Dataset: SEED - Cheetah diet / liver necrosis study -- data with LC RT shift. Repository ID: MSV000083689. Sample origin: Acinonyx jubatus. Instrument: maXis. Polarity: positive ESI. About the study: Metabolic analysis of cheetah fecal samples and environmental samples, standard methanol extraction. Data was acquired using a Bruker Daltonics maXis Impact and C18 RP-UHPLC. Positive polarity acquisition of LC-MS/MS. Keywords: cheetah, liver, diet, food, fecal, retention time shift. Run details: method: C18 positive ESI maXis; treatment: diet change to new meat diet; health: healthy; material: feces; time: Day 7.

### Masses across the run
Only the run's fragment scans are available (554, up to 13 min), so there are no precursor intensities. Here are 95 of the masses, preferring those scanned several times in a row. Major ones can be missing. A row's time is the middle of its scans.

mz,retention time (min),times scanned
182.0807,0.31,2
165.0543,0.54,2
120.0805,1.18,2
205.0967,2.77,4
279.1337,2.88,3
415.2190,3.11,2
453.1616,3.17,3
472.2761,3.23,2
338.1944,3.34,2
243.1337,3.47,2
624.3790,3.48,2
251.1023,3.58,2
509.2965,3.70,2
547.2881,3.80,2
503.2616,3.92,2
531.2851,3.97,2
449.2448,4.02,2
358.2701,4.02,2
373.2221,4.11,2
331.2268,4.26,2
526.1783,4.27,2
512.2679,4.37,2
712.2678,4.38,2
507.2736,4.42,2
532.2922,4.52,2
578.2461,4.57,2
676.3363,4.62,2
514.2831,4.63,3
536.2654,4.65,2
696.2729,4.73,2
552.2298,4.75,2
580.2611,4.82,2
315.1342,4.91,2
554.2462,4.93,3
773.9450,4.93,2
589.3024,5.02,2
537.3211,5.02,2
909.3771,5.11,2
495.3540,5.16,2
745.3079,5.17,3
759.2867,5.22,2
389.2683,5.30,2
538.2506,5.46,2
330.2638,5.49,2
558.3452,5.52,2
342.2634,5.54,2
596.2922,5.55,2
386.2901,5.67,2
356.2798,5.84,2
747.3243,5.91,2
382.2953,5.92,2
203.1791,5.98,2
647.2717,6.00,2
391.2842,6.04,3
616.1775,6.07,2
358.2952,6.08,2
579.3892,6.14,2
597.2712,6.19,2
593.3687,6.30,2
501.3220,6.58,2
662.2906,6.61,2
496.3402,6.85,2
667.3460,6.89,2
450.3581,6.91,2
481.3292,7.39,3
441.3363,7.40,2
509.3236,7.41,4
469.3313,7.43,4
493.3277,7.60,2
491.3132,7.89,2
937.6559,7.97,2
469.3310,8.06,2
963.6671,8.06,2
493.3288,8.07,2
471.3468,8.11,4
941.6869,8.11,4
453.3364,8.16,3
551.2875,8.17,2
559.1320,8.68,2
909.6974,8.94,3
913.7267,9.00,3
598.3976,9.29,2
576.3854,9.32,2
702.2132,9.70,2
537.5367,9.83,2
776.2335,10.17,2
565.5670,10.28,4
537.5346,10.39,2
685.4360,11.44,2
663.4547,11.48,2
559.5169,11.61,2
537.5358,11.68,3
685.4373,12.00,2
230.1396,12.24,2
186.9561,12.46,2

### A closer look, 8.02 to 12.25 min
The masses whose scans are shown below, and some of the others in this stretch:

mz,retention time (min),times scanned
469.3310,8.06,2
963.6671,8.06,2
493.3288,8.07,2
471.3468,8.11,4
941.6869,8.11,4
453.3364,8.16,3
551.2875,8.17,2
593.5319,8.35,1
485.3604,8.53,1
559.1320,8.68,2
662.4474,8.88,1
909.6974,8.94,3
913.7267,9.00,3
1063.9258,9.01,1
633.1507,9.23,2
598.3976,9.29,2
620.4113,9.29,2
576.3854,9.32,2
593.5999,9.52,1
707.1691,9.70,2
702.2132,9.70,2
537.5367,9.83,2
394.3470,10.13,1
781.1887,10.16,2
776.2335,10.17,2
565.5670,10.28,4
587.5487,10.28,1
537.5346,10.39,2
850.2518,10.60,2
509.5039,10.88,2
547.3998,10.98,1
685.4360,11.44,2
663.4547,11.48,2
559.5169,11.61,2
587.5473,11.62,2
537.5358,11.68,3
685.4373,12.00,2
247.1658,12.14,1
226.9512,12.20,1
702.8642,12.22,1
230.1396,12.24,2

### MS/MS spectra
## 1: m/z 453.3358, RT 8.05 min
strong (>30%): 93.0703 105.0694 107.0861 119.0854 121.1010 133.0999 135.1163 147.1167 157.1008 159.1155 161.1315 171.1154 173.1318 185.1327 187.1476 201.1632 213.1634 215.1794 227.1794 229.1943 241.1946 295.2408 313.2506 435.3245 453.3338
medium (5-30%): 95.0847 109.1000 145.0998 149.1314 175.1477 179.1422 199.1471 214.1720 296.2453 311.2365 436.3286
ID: Ion formula C30H45O3+; adduct and structure open. (p = 1.00).
Peaks: 453.3338 precursor; 435.3245 C30H43O2+; 311.2365 C22H31O+; 295.2408 C22H31+; 241.1946 C18H25+; 229.1943 C17H25+; 227.1794 C17H23+; 215.1794 C16H23+; 214.1720 C16H22+•; 213.1634 C16H21+; 201.1632 C15H21+; 199.1471 C15H19+; 187.1476 C14H19+; 185.1327 C14H17+; 179.1422 C12H19O+; 175.1477 C13H19+; 173.1318 C13H17+; 161.1315 C12H17+; 157.1008 C12H13+; 149.1314 C11H17+; 147.1167 C11H15+; 135.1163 C10H15+; 133.0999 C10H13+; 121.1010 C9H13+; 119.0854 C9H11+; 109.1000 C8H13+; 107.0861 C8H11+; 105.0694 C8H9+; 95.0847 C7H11+; 93.0703 C7H9+

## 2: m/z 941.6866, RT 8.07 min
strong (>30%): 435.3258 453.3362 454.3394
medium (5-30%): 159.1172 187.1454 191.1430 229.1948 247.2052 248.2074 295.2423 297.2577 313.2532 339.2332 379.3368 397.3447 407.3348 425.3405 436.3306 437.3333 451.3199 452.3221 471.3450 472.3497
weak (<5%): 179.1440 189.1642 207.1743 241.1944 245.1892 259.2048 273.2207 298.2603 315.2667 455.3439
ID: Best ion formula, uncertain: C60H93O8+. (p = 0.89).
Peaks: 471.3450 C30H47O4+; 453.3362 C30H45O3+; 451.3199 C30H43O3+; 435.3258 C30H43O2+; 425.3405 C29H45O2+; 407.3348 C22H47O6+; 397.3447 C28H45O+; 315.2667 C22H35O+; 297.2577 C22H33+; 295.2423 C22H31+; 273.2207 C19H29O+; 259.2048 C18H27O+; 247.2052 C17H27O+; 245.1892 C17H25O+; 241.1944 C18H25+; 229.1948 C17H25+; 207.1743 C14H23O+; 191.1430 C13H19O+; 189.1642 C14H21+; 159.1172 C12H15+

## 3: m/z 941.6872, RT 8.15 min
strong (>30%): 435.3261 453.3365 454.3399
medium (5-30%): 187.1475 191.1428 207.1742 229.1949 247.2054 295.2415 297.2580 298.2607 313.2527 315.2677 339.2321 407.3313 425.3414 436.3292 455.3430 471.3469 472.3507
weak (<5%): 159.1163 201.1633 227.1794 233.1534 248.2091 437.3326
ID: Best ion formula, uncertain: C60H93O8+. (p = 0.89).
Peaks: 471.3469 C30H47O4+; 453.3365 C30H45O3+; 435.3261 C30H43O2+; 425.3414 C29H45O2+; 407.3313 C29H43O+; 339.2321 C23H31O2+; 315.2677 C22H35O+; 313.2527 C22H33O+; 297.2580 C22H33+; 295.2415 C22H31+; 247.2054 C17H27O+; 233.1534 C15H21O2+; 229.1949 C17H25+; 227.1794 C17H23+; 207.1742 C14H23O+; 201.1633 C15H21+; 191.1428 C13H19O+; 187.1475 C14H19+; 159.1163 C12H15+

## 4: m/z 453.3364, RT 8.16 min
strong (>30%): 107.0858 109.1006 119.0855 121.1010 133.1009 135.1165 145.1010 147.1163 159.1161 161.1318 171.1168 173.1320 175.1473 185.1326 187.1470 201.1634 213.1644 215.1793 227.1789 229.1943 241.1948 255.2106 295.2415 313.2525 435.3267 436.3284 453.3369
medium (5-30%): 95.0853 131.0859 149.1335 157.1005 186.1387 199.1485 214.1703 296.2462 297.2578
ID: Ion formula C30H45O3+; adduct and structure open. (p = 1.00).
Peaks: 453.3369 precursor; 313.2525 C22H33O+; 297.2578 C22H33+; 295.2415 C22H31+; 255.2106 C19H27+; 241.1948 C18H25+; 229.1943 C17H25+; 227.1789 C17H23+; 215.1793 C16H23+; 214.1703 C16H22+•; 201.1634 C15H21+; 199.1485 C15H19+; 187.1470 C14H19+; 185.1326 C14H17+; 175.1473 C13H19+; 173.1320 C13H17+; 171.1168 C13H15+; 161.1318 C12H17+; 159.1161 C12H15+; 157.1005 C12H13+; 147.1163 C11H15+; 145.1010 C11H13+; 135.1165 C10H15+; 133.1009 C10H13+; 131.0859 C10H11+; 121.1010 C9H13+; 119.0855 C9H11+; 109.1006 C8H13+; 107.0858 C8H11+; 95.0853 C7H11+

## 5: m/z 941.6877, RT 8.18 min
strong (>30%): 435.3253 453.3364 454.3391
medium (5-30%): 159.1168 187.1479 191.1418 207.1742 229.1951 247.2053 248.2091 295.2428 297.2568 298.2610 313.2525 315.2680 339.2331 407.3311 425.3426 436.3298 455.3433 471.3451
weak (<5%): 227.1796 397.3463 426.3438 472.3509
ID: Best ion formula, uncertain: C60H93O8+. (p = 0.89).
Peaks: 471.3451 C30H47O4+; 453.3364 C30H45O3+; 435.3253 C30H43O2+; 407.3311 C29H43O+; 397.3463 C28H45O+; 315.2680 C22H35O+; 313.2525 C22H33O+; 297.2568 C22H33+; 247.2053 C17H27O+; 229.1951 C17H25+; 227.1796 C17H23+; 207.1742 C14H23O+; 191.1418 C13H19O+; 187.1479 C14H19+; 159.1168 C12H15+

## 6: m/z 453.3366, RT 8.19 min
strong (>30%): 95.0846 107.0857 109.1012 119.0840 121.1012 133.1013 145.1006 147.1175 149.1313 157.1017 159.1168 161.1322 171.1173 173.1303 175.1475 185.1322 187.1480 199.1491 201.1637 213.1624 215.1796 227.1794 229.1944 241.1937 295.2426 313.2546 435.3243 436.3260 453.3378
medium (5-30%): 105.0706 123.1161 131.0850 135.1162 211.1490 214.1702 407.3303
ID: Ion formula C30H45O3+; adduct and structure open. (p = 1.00).
Peaks: 453.3378 precursor; 435.3243 C30H43O2+; 407.3303 C29H43O+; 295.2426 C22H31+; 241.1937 C18H25+; 229.1944 C17H25+; 227.1794 C17H23+; 215.1796 C16H23+; 214.1702 C16H22+•; 213.1624 C16H21+; 201.1637 C15H21+; 187.1480 C14H19+; 185.1322 C14H17+; 175.1475 C13H19+; 171.1173 C13H15+; 161.1322 C12H17+; 159.1168 C12H15+; 157.1017 C12H13+; 149.1313 C11H17+; 147.1175 C11H15+; 145.1006 C11H13+; 135.1162 C10H15+; 133.1013 C10H13+; 131.0850 C10H11+; 123.1161 C9H15+; 121.1012 C9H13+; 109.1012 C8H13+; 107.0857 C8H11+; 105.0706 C8H9+; 95.0846 C7H11+

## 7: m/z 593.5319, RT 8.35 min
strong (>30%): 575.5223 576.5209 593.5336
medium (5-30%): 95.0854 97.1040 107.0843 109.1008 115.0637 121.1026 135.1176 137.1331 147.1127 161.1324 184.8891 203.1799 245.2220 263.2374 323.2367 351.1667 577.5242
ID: By mass alone: 161.1324 C12H17+, 147.1127 C6H15N2O2+, 109.1008 C8H13+, 95.0854 C7H11+.

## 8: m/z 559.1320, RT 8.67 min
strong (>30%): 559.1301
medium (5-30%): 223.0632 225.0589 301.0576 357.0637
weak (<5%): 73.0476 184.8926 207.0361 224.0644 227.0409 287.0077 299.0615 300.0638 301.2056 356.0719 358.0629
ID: Reads as siloxane background ion. This scan alone may not settle the call. (p = 0.93)

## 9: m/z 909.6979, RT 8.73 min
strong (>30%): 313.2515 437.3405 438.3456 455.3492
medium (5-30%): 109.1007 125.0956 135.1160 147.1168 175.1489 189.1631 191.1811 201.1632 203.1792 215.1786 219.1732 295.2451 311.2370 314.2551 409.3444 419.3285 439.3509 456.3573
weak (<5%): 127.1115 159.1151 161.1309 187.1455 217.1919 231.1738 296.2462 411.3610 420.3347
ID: Best ion formula, uncertain: C60H93O6+. (p = 0.72).
Peaks: 456.3573 C30H48O3+•; 437.3405 C30H45O2+; 419.3285 C30H43O+; 411.3610 C29H47O+; 409.3444 C29H45O+; 313.2515 C22H33O+; 311.2370 C22H31O+; 231.1738 C16H23O+; 219.1732 C15H23O+; 215.1786 C16H23+; 203.1792 C15H23+; 201.1632 C15H21+; 189.1631 C14H21+; 147.1168 C11H15+; 135.1160 C10H15+; 127.1115 C8H15O+; 125.0956 C8H13O+; 109.1007 C8H13+

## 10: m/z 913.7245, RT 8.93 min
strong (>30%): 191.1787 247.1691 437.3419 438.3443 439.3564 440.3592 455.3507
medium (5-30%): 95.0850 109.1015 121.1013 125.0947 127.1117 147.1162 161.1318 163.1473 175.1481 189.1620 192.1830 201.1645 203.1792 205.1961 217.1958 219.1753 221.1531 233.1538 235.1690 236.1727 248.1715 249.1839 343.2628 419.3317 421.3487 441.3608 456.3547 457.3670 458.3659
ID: Ion formula C60H97O6+; adduct and structure open. (p = 0.95).
Peaks: 457.3670 C30H49O3+; 455.3507 C30H47O3+; 439.3564 C30H47O2+; 437.3419 C30H45O2+; 343.2628 C23H35O2+; 249.1839 C16H25O2+; 247.1691 C16H23O2+; 235.1690 C15H23O2+; 233.1538 C15H21O2+; 221.1531 C14H21O2+; 203.1792 C15H23+; 191.1787 C14H23+; 175.1481 C13H19+; 163.1473 C12H19+; 161.1318 C12H17+; 147.1162 C11H15+; 127.1117 C8H15O+; 121.1013 C9H13+; 109.1015 C8H13+; 95.0850 C7H11+

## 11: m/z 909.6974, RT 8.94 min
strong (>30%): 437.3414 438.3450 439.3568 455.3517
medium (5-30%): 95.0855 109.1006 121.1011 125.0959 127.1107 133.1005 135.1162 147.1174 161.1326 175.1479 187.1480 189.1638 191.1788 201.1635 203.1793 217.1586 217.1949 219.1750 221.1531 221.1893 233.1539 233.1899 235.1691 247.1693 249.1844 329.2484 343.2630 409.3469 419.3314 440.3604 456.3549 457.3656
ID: Best ion formula, uncertain: C60H93O6+. (p = 0.72).
Peaks: 457.3656 C30H49O3+; 455.3517 C30H47O3+; 439.3568 C30H47O2+; 437.3414 C30H45O2+; 419.3314 C30H43O+; 409.3469 C29H45O+; 343.2630 C23H35O2+; 249.1844 C16H25O2+; 247.1693 C16H23O2+; 235.1691 C15H23O2+; 233.1899 C16H25O+; 233.1539 C15H21O2+; 221.1893 C15H25O+; 221.1531 C14H21O2+; 217.1949 C16H25+; 217.1586 C15H21O+; 203.1793 C15H23+; 201.1635 C15H21+; 191.1788 C14H23+; 189.1638 C14H21+; 187.1480 C14H19+; 175.1479 C13H19+; 161.1326 C12H17+; 147.1174 C11H15+; 135.1162 C10H15+; 133.1005 C10H13+; 127.1107 C8H15O+; 125.0959 C8H13O+; 121.1011 C9H13+; 109.1006 C8H13+; 95.0855 C7H11+

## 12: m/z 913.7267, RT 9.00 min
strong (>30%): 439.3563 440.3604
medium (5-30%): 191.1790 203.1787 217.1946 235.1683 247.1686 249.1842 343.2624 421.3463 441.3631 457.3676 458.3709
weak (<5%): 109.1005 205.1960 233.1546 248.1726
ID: Ion formula C60H97O6+; adduct and structure open. (p = 0.95).
Peaks: 457.3676 C30H49O3+; 439.3563 C30H47O2+; 421.3463 C30H45O+; 343.2624 C23H35O2+; 249.1842 C16H25O2+; 247.1686 C16H23O2+; 235.1683 C15H23O2+; 217.1946 C16H25+; 203.1787 C15H23+; 191.1790 C14H23+; 109.1005 C8H13+

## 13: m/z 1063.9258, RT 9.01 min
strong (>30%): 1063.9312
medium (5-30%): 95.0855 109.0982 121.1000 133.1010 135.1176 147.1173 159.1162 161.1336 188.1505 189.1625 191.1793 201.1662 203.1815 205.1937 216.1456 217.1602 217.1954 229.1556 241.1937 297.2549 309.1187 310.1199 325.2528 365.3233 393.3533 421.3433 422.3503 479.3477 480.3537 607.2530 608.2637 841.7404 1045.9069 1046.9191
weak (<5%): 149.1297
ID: By mass alone: 159.1162 C12H15+, 133.1010 C10H13+, 95.0855 C7H11+.

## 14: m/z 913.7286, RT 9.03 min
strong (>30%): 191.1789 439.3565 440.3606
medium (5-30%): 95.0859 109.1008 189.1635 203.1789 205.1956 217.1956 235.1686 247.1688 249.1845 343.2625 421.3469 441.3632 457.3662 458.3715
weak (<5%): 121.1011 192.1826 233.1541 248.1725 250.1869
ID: Ion formula C60H97O6+; adduct and structure open. (p = 0.95).
Peaks: 457.3662 C30H49O3+; 439.3565 C30H47O2+; 421.3469 C30H45O+; 343.2625 C23H35O2+; 249.1845 C16H25O2+; 247.1688 C16H23O2+; 235.1686 C15H23O2+; 233.1541 C15H21O2+; 217.1956 C16H25+; 205.1956 C15H25+; 203.1789 C15H23+; 191.1789 C14H23+; 189.1635 C14H21+; 121.1011 C9H13+; 109.1008 C8H13+; 95.0859 C7H11+

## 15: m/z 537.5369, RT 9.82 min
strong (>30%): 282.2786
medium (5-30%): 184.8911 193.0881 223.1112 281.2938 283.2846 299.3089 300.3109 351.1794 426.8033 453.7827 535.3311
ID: Tentatively N-[2-(hexadecanoylamino)ethyl]hexadecanamide, CCCCCCCCCCCCCCCC(=O)NCCNC(=O)CCCCCCCCCCCCCCC or a related isomer (C34H68N2O2, [M+H]+). This scan alone may not settle the call. (p = 0.57).
Peaks: 282.2786 C18H36NO+; 281.2938 C18H37N2+

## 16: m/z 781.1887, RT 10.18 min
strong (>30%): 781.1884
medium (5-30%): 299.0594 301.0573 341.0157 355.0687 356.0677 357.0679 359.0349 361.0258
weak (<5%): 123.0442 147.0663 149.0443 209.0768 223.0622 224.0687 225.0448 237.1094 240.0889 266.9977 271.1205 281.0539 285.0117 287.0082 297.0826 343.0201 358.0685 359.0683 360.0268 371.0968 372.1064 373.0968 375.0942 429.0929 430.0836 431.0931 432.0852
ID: By mass alone: 149.0443 C5H9O5+, 147.0663 C7H7N4+, 123.0442 C7H7O2+.

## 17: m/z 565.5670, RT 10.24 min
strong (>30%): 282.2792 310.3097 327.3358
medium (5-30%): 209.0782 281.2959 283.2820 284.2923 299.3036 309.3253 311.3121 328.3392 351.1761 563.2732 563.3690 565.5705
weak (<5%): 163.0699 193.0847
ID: [M+H]+ of C36H72N2O2; probably N-[2-(hexadecanoylamino)ethyl]octadecanamide, CCCCCCCCCCCCCCCCCC(=O)NCCNC(=O)CCCCCCCCCCCCCCC or a near isomer. (p = 0.73).
Peaks: 565.5705 precursor; 327.3358 C20H43N2O+; 310.3097 C20H40NO+; 309.3253 C20H41N2+; 282.2792 C18H36NO+

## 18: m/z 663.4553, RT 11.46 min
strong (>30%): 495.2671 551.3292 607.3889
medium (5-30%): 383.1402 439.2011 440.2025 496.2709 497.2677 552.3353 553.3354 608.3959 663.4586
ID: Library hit: Tris(2,4-di-tert-butylphenyl)phosphate; C42H63O4P; [M+H]+; CC(C)(C)c1ccc(OP(=O)(Oc2ccc(C(C)(C)C)cc2C(C)(C)C)Oc2ccc(C(C)(C)C)cc2C(C)(C)C)c(C(C)(C)C)c1.
Peaks: 663.4586 precursor; 608.3959 C38H57O4P+•; 607.3889 C38H56O4P+; 551.3292 C34H48O4P+; 439.2011 C26H32O4P+; 383.1402 C22H24O4P+

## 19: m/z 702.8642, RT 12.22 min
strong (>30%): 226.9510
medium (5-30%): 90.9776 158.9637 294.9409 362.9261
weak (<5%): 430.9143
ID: Tentative formulas, best first: C14H15BrCl2N2NaO20+, score 0.67. Top candidate: [M+Na]+ of C14H15BrCl2N2O20.

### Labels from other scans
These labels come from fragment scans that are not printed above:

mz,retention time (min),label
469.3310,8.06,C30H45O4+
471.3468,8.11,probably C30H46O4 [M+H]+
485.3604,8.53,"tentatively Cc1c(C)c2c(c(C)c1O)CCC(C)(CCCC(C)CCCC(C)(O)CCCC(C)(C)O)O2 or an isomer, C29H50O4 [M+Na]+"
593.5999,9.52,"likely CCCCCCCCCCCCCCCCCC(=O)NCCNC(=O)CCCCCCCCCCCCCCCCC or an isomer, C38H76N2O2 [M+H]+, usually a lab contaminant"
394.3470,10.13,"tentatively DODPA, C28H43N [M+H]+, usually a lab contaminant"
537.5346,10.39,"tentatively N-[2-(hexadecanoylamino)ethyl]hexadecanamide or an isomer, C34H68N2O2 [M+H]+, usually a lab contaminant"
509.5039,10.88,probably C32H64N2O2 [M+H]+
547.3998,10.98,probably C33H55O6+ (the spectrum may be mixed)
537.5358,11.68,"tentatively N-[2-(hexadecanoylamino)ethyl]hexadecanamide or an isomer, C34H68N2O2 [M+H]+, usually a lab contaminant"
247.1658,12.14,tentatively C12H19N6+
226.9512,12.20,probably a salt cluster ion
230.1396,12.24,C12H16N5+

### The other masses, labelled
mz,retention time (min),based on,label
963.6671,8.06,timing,probably [2M+Na]+ of the molecule that gives 471.3468 (C30H46O4)
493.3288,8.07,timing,probably [M+Na]+ of the molecule that gives 471.3468 (C30H46O4)
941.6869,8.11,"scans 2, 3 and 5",tentatively C60H93O8+
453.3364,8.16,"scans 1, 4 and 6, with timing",probably [M+H-H2O]+ of the molecule that gives 471.3468 (C30H46O4)
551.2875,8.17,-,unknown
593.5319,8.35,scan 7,unknown
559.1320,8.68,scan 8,probably a siloxane background ion
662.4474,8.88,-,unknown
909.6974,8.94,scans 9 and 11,tentatively C60H93O6+
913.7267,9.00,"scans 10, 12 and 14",C60H97O6+
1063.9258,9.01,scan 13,unknown
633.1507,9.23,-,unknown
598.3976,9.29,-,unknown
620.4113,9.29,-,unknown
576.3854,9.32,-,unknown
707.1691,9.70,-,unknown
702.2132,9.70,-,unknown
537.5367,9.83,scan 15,"tentatively N-[2-(hexadecanoylamino)ethyl]hexadecanamide or an isomer, C34H68N2O2 [M+H]+, usually a lab contaminant"
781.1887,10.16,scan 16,unknown
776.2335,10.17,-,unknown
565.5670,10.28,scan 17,"likely N-[2-(hexadecanoylamino)ethyl]octadecanamide or an isomer, C36H72N2O2 [M+H]+, usually a lab contaminant"
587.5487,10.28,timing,"probably [M+Na]+ of the molecule that gives 565.5670 (likely N-[2-(hexadecanoylamino)ethyl]octadecanamide or an isomer), usually a lab contaminant"
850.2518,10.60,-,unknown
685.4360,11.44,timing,"probably [M+Na]+ of the molecule that gives 663.4547 (putatively Tris(2,4-di-tert-butylphenyl)phosphate), usually a lab contaminant"
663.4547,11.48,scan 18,"putatively Tris(2,4-di-tert-butylphenyl)phosphate, C42H63O4P [M+H]+, usually a lab contaminant"
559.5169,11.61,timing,"probably [M+Na]+ of the molecule that gives 537.5358 (tentatively N-[2-(hexadecanoylamino)ethyl]hexadecanamide or an isomer), usually a lab contaminant"
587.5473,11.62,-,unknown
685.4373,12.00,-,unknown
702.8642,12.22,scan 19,unknown

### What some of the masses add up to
- At 8.11 min, 4 masses probably come from one molecule, C30H46O4: 471.3468 [M+H]+, 493.3288 [M+Na]+, 453.3364 [M+H-H2O]+ and 963.6671 [2M+Na]+.
- At 10.28 min, 2 masses probably come from one molecule, likely N-[2-(hexadecanoylamino)ethyl]octadecanamide or an isomer (C36H72N2O2), usually a lab contaminant: 565.5670 [M+H]+ and 587.5487 [M+Na]+.
- At 11.48 min, 2 masses probably come from one molecule, putatively Tris(2,4-di-tert-butylphenyl)phosphate (C42H63O4P), usually a lab contaminant: 663.4547 [M+H]+ and 685.4360 [M+Na]+.
- At 11.68 min, 2 masses probably come from one molecule, tentatively N-[2-(hexadecanoylamino)ethyl]hexadecanamide or an isomer (C34H68N2O2), usually a lab contaminant: 537.5358 [M+H]+ and 559.5169 [M+Na]+.